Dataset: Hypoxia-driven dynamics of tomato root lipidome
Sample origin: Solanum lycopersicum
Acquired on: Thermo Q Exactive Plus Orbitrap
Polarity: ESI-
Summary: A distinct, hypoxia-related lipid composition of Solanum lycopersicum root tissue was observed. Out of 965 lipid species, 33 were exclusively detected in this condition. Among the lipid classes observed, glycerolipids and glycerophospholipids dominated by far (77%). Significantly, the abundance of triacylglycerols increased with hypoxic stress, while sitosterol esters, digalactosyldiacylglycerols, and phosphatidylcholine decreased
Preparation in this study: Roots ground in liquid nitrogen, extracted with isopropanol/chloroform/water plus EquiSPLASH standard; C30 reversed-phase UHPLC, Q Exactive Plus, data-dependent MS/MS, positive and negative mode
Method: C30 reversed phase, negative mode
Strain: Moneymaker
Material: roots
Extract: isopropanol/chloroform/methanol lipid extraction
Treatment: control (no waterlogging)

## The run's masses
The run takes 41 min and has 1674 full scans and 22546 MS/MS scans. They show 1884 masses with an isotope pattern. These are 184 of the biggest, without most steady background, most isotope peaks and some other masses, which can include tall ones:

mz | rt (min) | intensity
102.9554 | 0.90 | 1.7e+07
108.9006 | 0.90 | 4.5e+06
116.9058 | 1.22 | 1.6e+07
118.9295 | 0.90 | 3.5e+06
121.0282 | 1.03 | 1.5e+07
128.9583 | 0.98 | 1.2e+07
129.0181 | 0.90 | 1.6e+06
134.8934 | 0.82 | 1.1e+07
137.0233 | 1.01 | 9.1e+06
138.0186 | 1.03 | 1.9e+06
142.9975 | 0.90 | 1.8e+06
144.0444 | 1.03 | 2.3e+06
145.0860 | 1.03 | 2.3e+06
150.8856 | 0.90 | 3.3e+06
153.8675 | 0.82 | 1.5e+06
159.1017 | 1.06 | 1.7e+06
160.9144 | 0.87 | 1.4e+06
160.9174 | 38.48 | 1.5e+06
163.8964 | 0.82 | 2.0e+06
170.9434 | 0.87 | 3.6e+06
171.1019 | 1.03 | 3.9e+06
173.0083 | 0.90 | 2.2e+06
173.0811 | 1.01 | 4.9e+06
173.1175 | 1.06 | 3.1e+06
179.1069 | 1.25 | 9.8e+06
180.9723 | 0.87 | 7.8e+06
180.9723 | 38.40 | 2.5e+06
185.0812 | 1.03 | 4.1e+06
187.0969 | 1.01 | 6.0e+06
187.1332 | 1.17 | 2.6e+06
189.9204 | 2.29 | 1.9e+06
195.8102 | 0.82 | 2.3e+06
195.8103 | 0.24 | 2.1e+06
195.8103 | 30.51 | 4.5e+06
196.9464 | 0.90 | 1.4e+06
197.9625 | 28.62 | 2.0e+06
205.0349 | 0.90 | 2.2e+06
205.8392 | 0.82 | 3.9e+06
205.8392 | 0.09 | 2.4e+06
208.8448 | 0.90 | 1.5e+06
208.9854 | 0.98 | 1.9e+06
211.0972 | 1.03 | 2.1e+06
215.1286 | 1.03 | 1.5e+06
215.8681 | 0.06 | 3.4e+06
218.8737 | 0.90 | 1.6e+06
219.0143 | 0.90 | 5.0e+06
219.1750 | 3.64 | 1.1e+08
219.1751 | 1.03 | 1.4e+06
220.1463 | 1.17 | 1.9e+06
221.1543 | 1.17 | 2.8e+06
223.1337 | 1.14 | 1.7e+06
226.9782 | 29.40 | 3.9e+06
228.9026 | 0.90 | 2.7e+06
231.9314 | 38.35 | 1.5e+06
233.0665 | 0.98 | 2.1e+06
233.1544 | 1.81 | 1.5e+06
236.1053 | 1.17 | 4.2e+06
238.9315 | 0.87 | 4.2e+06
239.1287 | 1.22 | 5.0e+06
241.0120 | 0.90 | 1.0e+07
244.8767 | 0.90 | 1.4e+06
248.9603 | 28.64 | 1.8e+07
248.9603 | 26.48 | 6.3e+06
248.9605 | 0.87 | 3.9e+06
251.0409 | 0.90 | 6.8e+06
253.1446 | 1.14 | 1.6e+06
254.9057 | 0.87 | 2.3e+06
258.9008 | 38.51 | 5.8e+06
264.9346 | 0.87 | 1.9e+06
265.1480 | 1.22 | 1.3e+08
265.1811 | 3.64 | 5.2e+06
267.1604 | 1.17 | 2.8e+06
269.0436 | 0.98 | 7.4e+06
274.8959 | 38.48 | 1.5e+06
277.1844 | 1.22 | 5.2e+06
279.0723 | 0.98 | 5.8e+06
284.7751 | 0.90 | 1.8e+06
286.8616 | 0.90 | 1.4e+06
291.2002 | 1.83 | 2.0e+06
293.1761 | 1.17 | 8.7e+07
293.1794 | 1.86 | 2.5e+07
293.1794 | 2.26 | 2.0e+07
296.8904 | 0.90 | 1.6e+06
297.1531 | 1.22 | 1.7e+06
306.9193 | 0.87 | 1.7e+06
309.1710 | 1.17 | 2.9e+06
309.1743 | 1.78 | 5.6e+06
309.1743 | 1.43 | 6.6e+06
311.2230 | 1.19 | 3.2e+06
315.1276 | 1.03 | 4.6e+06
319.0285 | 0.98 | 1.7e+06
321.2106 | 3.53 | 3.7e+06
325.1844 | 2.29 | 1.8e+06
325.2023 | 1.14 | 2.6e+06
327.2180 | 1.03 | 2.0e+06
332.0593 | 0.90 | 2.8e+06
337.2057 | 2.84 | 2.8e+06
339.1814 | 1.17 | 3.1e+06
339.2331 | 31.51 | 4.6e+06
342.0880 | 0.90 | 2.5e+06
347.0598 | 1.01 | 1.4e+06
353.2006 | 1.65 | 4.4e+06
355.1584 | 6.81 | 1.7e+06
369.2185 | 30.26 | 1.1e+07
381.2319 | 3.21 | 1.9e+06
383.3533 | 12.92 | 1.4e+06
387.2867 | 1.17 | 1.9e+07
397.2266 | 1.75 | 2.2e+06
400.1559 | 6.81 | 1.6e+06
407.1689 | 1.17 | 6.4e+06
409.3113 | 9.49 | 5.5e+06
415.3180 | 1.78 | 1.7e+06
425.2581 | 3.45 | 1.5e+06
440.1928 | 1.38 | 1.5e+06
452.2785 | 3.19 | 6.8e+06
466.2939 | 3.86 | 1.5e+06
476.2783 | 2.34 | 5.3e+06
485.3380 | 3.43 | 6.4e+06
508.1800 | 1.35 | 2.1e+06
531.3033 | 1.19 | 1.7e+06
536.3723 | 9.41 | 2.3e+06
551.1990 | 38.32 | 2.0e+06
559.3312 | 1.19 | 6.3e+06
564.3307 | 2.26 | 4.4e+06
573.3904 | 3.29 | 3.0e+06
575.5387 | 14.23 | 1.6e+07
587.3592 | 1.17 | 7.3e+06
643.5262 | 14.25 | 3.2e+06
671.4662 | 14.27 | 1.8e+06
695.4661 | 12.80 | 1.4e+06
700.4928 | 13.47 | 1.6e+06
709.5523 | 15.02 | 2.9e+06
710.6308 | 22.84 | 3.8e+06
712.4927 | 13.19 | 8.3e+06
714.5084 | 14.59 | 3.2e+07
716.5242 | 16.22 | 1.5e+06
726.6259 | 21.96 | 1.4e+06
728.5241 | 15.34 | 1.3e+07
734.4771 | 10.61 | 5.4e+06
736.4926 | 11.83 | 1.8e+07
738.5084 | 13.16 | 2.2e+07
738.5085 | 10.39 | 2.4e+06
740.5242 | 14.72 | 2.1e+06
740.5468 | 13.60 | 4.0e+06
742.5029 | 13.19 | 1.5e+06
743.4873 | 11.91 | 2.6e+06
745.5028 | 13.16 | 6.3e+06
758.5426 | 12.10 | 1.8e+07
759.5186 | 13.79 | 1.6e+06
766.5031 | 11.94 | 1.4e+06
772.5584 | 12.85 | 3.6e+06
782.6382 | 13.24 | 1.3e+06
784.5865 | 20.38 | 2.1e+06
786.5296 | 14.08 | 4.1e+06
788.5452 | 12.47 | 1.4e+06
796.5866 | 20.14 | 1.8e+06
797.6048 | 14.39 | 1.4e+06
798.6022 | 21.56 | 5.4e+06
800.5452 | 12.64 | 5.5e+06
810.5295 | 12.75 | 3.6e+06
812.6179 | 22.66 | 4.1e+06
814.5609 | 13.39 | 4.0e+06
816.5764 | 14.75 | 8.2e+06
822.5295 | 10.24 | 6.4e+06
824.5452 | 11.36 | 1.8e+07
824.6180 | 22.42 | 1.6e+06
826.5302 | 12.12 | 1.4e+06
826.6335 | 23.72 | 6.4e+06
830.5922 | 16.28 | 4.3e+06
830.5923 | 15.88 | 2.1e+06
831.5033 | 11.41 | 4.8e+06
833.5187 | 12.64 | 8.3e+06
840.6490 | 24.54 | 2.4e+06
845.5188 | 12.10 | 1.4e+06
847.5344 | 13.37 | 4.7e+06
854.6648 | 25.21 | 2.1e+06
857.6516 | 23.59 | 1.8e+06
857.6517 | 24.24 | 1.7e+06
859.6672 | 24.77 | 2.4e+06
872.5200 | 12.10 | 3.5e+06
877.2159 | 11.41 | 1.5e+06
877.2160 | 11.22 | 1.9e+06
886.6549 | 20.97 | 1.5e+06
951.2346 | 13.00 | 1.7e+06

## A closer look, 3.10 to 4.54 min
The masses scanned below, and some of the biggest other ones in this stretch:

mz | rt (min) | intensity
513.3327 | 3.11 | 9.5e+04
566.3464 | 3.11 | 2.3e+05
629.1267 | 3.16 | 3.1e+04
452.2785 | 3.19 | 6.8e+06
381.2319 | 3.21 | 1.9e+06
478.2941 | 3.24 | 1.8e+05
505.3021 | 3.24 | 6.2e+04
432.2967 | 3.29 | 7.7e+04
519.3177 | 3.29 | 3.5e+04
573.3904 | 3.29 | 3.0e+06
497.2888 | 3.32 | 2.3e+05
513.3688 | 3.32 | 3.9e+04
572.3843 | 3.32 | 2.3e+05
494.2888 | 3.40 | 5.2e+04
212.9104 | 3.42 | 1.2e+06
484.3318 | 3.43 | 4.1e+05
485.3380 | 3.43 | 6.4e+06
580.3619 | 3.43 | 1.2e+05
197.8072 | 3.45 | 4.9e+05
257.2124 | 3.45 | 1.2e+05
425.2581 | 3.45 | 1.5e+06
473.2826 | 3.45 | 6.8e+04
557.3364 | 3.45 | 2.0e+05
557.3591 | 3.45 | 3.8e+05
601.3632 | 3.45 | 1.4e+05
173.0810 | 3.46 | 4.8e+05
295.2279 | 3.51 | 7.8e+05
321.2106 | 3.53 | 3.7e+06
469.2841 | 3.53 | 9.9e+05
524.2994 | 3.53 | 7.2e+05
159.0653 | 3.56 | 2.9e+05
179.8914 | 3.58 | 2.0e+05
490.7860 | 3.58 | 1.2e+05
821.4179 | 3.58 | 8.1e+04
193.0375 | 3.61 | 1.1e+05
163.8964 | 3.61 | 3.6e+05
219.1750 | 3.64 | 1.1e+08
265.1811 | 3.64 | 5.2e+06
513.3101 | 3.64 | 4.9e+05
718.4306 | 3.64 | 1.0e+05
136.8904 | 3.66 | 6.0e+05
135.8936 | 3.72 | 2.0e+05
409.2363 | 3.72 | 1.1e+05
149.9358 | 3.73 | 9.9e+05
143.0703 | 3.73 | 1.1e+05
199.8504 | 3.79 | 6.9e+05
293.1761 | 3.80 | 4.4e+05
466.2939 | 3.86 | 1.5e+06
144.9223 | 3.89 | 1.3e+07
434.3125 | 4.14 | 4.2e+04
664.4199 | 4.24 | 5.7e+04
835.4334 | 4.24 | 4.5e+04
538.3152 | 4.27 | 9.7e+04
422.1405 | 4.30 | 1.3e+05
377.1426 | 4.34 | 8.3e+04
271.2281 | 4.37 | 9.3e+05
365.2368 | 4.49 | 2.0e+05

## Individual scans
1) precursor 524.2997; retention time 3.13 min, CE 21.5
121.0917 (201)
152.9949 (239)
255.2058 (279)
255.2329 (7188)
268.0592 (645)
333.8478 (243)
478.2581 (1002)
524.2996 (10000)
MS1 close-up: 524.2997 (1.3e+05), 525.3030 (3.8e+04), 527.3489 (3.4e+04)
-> The ion is C24H47NO9P-. Class: Glycerophospholipids.
Peak assignments:
- 524.2996 C24H47NO9P- (precursor)
- 478.2581 C22H41NO8P- (loss of C2H6O)
- 268.0592 C8H15NO7P-
- 255.2329 C16H31O2-

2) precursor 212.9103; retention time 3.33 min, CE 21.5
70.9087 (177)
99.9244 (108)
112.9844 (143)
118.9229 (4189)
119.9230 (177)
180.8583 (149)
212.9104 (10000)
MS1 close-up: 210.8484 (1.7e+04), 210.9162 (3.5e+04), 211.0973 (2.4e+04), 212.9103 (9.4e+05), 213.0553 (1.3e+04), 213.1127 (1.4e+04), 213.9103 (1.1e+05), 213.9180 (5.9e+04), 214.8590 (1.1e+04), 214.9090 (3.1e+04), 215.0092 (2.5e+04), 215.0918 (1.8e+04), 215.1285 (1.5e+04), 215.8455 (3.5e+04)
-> Reads as inorganic or metal-containing ion.

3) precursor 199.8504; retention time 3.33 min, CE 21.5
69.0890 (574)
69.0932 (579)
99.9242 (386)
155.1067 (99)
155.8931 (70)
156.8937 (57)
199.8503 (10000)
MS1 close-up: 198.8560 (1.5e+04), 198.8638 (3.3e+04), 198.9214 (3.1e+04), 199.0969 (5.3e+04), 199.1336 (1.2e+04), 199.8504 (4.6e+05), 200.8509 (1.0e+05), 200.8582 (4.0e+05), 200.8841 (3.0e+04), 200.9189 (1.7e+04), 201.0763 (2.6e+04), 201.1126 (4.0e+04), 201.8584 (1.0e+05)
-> Reads as inorganic or metal-containing ion. This scan alone may not settle the call.

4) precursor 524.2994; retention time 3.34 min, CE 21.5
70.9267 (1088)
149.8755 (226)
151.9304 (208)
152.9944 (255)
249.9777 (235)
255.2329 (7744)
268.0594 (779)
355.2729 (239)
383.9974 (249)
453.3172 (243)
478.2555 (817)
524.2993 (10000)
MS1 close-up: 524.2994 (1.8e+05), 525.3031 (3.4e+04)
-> The ion is C24H47NO9P-. Class: Glycerophospholipids.
Peak assignments:
- 524.2993 C24H47NO9P- (precursor)
- 268.0594 C8H15NO7P-
- 255.2329 C16H31O2-

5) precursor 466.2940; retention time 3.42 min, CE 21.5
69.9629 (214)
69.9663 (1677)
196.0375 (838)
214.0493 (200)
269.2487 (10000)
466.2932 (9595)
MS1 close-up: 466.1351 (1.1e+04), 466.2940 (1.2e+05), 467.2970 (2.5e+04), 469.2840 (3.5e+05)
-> Lipid: LPE 17:0 (C22H46NO7P, [M-H]-).
Peak assignments:
- 466.2932 C22H45NO7P- (precursor)
- 269.2487 C17H33O2-
- 196.0375 C5H11NO5P-

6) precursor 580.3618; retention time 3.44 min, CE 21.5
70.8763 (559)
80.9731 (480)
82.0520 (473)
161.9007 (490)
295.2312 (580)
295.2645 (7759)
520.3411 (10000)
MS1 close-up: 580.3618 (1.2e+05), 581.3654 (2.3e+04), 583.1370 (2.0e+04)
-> lysophosphatidylcholine; LPC 19:1; C27H54NO7P; [M+HCOO]-. The chain is known only by its carbons and double bonds.
Peak assignments:
- 520.3411 C26H51NO7P- (loss of C2H4O2)
- 295.2645 C19H35O2-

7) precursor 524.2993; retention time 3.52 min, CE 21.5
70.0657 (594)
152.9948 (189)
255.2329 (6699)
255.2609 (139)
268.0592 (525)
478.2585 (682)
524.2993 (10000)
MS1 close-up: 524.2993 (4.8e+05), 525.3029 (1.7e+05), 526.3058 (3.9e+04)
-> The ion is C24H47NO9P-. Class: Glycerophospholipids.
Peak assignments:
- 524.2993 C24H47NO9P- (precursor)
- 478.2585 C22H41NO8P- (loss of C2H6O)
- 268.0592 C8H15NO7P-
- 255.2329 C16H31O2-
- 70.0657 C4H8N-

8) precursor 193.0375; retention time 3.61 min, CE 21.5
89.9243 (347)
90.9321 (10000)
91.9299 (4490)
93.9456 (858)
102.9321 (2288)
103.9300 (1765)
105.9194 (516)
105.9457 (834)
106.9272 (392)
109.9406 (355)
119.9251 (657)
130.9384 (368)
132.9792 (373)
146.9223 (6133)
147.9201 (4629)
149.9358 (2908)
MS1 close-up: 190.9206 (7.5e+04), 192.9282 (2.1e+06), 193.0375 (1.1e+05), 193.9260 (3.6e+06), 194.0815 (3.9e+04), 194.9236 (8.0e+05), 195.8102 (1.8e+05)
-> Reads as inorganic or metal-containing ion. The spectrum may be mixed.

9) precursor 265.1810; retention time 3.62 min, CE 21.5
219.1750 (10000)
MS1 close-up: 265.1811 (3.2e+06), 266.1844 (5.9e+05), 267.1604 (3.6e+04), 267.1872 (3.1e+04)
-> The ion is C16H25O3-.
Peak assignments:
- 219.1750 C15H23O- (loss of CH2O2)

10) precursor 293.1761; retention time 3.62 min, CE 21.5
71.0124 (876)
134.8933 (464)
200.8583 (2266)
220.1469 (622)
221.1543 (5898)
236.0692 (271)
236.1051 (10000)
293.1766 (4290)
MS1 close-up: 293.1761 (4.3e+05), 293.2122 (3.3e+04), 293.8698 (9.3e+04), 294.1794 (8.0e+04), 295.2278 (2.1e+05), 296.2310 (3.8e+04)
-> Likely formula C17H26O4 ([M-H]-, ion C17H25O4-).
Chance of each structure for C17H26O4 [M-H]-:
- CC(C)(C)C1=CC(O)(CCC(=O)O)C=C(C(C)(C)C)C1=O (0.36)
- CCOC(=O)C1=CC(O)(C(C)(C)C)C(=O)C(C(C)(C)C)=C1 (0.04)
- (3,5-ditert-butyl-4-hydroxyphenyl) 3-hydroxypropanoate, CC(C)(C)c1cc(OC(=O)CCO)cc(C(C)(C)C)c1O (0.04)
- something else (0.56)
Peak assignments:
- 293.1766 C17H25O4- (precursor)
- 236.1051 C13H16O4-•
- 221.1543 C14H21O2- (loss of C3H4O2)

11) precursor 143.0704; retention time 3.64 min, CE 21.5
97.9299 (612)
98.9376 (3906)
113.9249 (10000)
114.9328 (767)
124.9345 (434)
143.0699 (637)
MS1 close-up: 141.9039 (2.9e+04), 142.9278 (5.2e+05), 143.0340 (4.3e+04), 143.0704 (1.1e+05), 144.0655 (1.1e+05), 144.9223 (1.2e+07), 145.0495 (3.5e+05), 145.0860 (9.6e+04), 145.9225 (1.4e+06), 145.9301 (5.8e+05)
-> Reads as inorganic or metal-containing ion. The spectrum may be mixed.

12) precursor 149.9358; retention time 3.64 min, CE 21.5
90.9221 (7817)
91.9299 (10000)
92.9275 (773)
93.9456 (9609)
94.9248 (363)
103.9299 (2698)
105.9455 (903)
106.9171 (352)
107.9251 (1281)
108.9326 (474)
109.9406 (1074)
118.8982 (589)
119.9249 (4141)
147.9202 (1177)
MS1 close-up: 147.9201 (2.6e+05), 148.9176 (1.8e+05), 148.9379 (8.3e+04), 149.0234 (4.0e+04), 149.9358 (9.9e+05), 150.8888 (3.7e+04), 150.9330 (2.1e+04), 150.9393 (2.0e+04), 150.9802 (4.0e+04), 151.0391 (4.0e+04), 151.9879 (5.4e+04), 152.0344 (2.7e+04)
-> Reads as inorganic or metal-containing ion.

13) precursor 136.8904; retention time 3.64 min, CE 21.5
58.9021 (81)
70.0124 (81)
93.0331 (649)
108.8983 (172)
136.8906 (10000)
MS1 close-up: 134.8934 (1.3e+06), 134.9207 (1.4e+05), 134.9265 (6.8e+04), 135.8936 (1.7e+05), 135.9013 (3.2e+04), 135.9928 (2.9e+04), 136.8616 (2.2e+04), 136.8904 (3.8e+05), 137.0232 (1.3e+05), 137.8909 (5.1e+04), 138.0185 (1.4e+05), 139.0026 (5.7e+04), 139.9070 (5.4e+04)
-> Reads as inorganic or metal-containing ion. This scan alone may not settle the call.

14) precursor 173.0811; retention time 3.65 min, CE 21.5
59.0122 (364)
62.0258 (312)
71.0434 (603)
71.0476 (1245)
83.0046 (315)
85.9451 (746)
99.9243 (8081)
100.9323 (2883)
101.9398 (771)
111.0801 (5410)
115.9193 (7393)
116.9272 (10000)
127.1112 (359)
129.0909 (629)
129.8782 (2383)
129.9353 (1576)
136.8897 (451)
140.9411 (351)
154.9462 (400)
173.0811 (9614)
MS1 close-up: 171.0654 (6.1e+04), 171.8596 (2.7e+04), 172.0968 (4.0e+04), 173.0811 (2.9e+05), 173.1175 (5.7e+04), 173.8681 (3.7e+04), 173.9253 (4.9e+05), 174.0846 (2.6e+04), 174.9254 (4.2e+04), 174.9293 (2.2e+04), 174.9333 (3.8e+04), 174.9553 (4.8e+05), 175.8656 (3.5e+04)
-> Reads as inorganic or metal-containing ion.

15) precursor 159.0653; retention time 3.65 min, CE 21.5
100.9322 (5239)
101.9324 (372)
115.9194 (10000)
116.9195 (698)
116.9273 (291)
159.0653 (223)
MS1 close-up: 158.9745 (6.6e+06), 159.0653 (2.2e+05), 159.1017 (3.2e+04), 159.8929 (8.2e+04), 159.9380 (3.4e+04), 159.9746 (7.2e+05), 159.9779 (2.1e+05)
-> Reads as inorganic or metal-containing ion. The spectrum may be mixed.

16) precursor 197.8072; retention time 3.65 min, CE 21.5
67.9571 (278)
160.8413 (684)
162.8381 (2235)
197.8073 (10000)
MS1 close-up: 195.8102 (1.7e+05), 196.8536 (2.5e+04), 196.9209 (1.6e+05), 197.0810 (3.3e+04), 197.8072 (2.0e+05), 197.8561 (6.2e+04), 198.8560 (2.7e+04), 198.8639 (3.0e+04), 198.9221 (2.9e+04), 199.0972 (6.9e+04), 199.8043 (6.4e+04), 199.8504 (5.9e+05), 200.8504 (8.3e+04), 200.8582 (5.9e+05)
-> Reads as inorganic or metal-containing ion. This scan alone may not settle the call.

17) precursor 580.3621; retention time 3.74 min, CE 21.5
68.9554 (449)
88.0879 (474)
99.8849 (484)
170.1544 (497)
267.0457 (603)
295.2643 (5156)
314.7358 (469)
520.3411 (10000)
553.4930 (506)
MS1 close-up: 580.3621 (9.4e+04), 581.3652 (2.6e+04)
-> LPC 19:1, C27H54NO7P, [M+HCOO]-; lysophosphatidylcholine by its class-specific fragments.
Peak assignments:
- 520.3411 C26H51NO7P- (loss of C2H4O2)
- 295.2643 C19H35O2-
- 170.1544 C10H20NO-

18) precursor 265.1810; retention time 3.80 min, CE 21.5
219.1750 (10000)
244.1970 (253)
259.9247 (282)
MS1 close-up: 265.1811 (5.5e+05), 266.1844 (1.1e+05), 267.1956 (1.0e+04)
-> The ion is C16H25O3-.
Peak assignments:
- 219.1750 C15H23O- (loss of CH2O2)

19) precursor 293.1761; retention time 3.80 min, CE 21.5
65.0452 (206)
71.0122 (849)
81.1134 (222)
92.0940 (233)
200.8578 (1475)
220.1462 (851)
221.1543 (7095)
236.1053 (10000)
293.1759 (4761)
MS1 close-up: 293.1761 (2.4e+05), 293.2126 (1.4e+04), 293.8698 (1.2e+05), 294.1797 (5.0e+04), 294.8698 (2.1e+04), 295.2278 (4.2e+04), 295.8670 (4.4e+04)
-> Likely formula C17H26O4 ([M-H]-, ion C17H25O4-).
Chance of each structure for C17H26O4 [M-H]-:
- CC(C)(C)C1=CC(O)(CCC(=O)O)C=C(C(C)(C)C)C1=O (0.37)
- CCOC(=O)C1=CC(O)(C(C)(C)C)C(=O)C(C(C)(C)C)=C1 (0.04)
- (3,5-ditert-butyl-4-hydroxyphenyl) 3-hydroxypropanoate, CC(C)(C)c1cc(OC(=O)CCO)cc(C(C)(C)C)c1O (0.04)
- something else (0.55)
Peak assignments:
- 293.1759 C17H25O4- (precursor)
- 236.1053 C13H16O4-•
- 221.1543 C14H21O2- (loss of C3H4O2)

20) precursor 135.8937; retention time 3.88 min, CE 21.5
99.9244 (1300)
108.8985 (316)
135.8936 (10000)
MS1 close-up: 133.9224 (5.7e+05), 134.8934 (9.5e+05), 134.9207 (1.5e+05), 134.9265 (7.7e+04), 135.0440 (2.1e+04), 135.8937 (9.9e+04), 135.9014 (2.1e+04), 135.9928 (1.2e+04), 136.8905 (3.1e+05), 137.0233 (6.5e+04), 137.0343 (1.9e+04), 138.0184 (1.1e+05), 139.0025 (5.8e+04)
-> Reads as inorganic or metal-containing ion. This scan alone may not settle the call.

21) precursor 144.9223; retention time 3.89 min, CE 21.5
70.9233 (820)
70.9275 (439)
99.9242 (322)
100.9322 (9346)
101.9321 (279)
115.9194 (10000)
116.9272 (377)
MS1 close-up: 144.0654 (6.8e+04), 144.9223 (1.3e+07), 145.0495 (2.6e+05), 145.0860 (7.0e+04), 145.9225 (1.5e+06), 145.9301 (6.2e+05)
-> Reads as inorganic or metal-containing ion.

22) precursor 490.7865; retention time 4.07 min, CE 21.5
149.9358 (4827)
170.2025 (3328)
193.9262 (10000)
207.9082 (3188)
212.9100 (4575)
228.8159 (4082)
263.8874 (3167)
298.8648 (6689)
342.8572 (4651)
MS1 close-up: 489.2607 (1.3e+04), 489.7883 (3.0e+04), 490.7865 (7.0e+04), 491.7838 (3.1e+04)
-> Reads as inorganic or metal-containing ion.

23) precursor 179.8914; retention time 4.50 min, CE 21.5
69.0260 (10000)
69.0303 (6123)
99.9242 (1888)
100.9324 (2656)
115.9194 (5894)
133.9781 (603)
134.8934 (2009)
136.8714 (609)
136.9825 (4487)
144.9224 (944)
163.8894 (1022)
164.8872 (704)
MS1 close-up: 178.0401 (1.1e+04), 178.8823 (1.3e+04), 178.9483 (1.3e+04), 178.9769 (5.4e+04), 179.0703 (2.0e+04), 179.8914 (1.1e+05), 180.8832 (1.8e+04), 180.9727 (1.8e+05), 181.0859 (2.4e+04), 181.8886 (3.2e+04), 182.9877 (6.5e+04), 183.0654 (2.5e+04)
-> Reads as inorganic or metal-containing ion.

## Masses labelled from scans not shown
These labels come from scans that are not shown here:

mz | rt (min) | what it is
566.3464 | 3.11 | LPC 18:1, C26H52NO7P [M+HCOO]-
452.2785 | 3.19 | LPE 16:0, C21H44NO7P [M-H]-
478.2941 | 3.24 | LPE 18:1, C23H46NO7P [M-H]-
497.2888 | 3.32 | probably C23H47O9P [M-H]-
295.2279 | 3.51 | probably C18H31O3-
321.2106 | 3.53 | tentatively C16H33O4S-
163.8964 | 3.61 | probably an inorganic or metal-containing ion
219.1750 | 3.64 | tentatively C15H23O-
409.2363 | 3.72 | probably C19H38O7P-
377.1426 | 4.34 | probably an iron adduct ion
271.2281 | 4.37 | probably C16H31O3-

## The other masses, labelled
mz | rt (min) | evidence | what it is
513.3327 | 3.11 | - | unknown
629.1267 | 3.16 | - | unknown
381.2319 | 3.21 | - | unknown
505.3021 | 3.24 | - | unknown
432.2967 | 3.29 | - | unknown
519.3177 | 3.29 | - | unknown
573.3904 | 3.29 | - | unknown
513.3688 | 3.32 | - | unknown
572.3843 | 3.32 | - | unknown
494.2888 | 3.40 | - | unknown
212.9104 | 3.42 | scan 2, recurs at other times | probably an inorganic or metal-containing ion (perhaps background, or a peak's tail)
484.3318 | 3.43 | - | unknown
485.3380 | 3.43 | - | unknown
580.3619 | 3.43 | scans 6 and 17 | LPC 19:1, C27H54NO7P [M+HCOO]-
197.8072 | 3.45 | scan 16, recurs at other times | probably an inorganic or metal-containing ion (perhaps background, or a peak's tail)
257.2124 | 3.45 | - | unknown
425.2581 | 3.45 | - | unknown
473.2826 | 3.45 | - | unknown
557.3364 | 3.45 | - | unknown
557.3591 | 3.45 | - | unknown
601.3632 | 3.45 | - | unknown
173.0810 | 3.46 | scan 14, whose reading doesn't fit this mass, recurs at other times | unknown (perhaps background, or a peak's tail)
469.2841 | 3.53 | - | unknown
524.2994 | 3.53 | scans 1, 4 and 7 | C24H47NO9P-
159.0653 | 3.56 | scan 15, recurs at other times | probably an inorganic or metal-containing ion (perhaps background, or a peak's tail)
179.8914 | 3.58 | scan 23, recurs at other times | probably an inorganic or metal-containing ion (perhaps background, or a peak's tail)
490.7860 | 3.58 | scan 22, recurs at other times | probably an inorganic or metal-containing ion (perhaps background, or a peak's tail)
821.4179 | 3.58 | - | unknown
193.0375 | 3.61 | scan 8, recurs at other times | probably an inorganic or metal-containing ion (perhaps background, or a peak's tail)
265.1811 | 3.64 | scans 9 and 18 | C16H25O3-
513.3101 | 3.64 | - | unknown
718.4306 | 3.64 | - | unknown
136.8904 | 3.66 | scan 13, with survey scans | probably an isotope peak of 134.8934
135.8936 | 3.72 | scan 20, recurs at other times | probably an inorganic or metal-containing ion (perhaps background, or a peak's tail)
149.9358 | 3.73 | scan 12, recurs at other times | probably an inorganic or metal-containing ion (perhaps background, or a peak's tail)
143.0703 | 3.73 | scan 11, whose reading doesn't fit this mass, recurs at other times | unknown (perhaps background, or a peak's tail)
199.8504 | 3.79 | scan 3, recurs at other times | probably an inorganic or metal-containing ion (perhaps background, or a peak's tail)
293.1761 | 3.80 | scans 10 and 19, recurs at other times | probably C17H26O4 [M-H]- (perhaps background, or a peak's tail)
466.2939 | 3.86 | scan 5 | LPE 17:0, C22H46NO7P [M-H]-
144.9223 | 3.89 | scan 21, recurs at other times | probably an inorganic or metal-containing ion (perhaps background, or a peak's tail)
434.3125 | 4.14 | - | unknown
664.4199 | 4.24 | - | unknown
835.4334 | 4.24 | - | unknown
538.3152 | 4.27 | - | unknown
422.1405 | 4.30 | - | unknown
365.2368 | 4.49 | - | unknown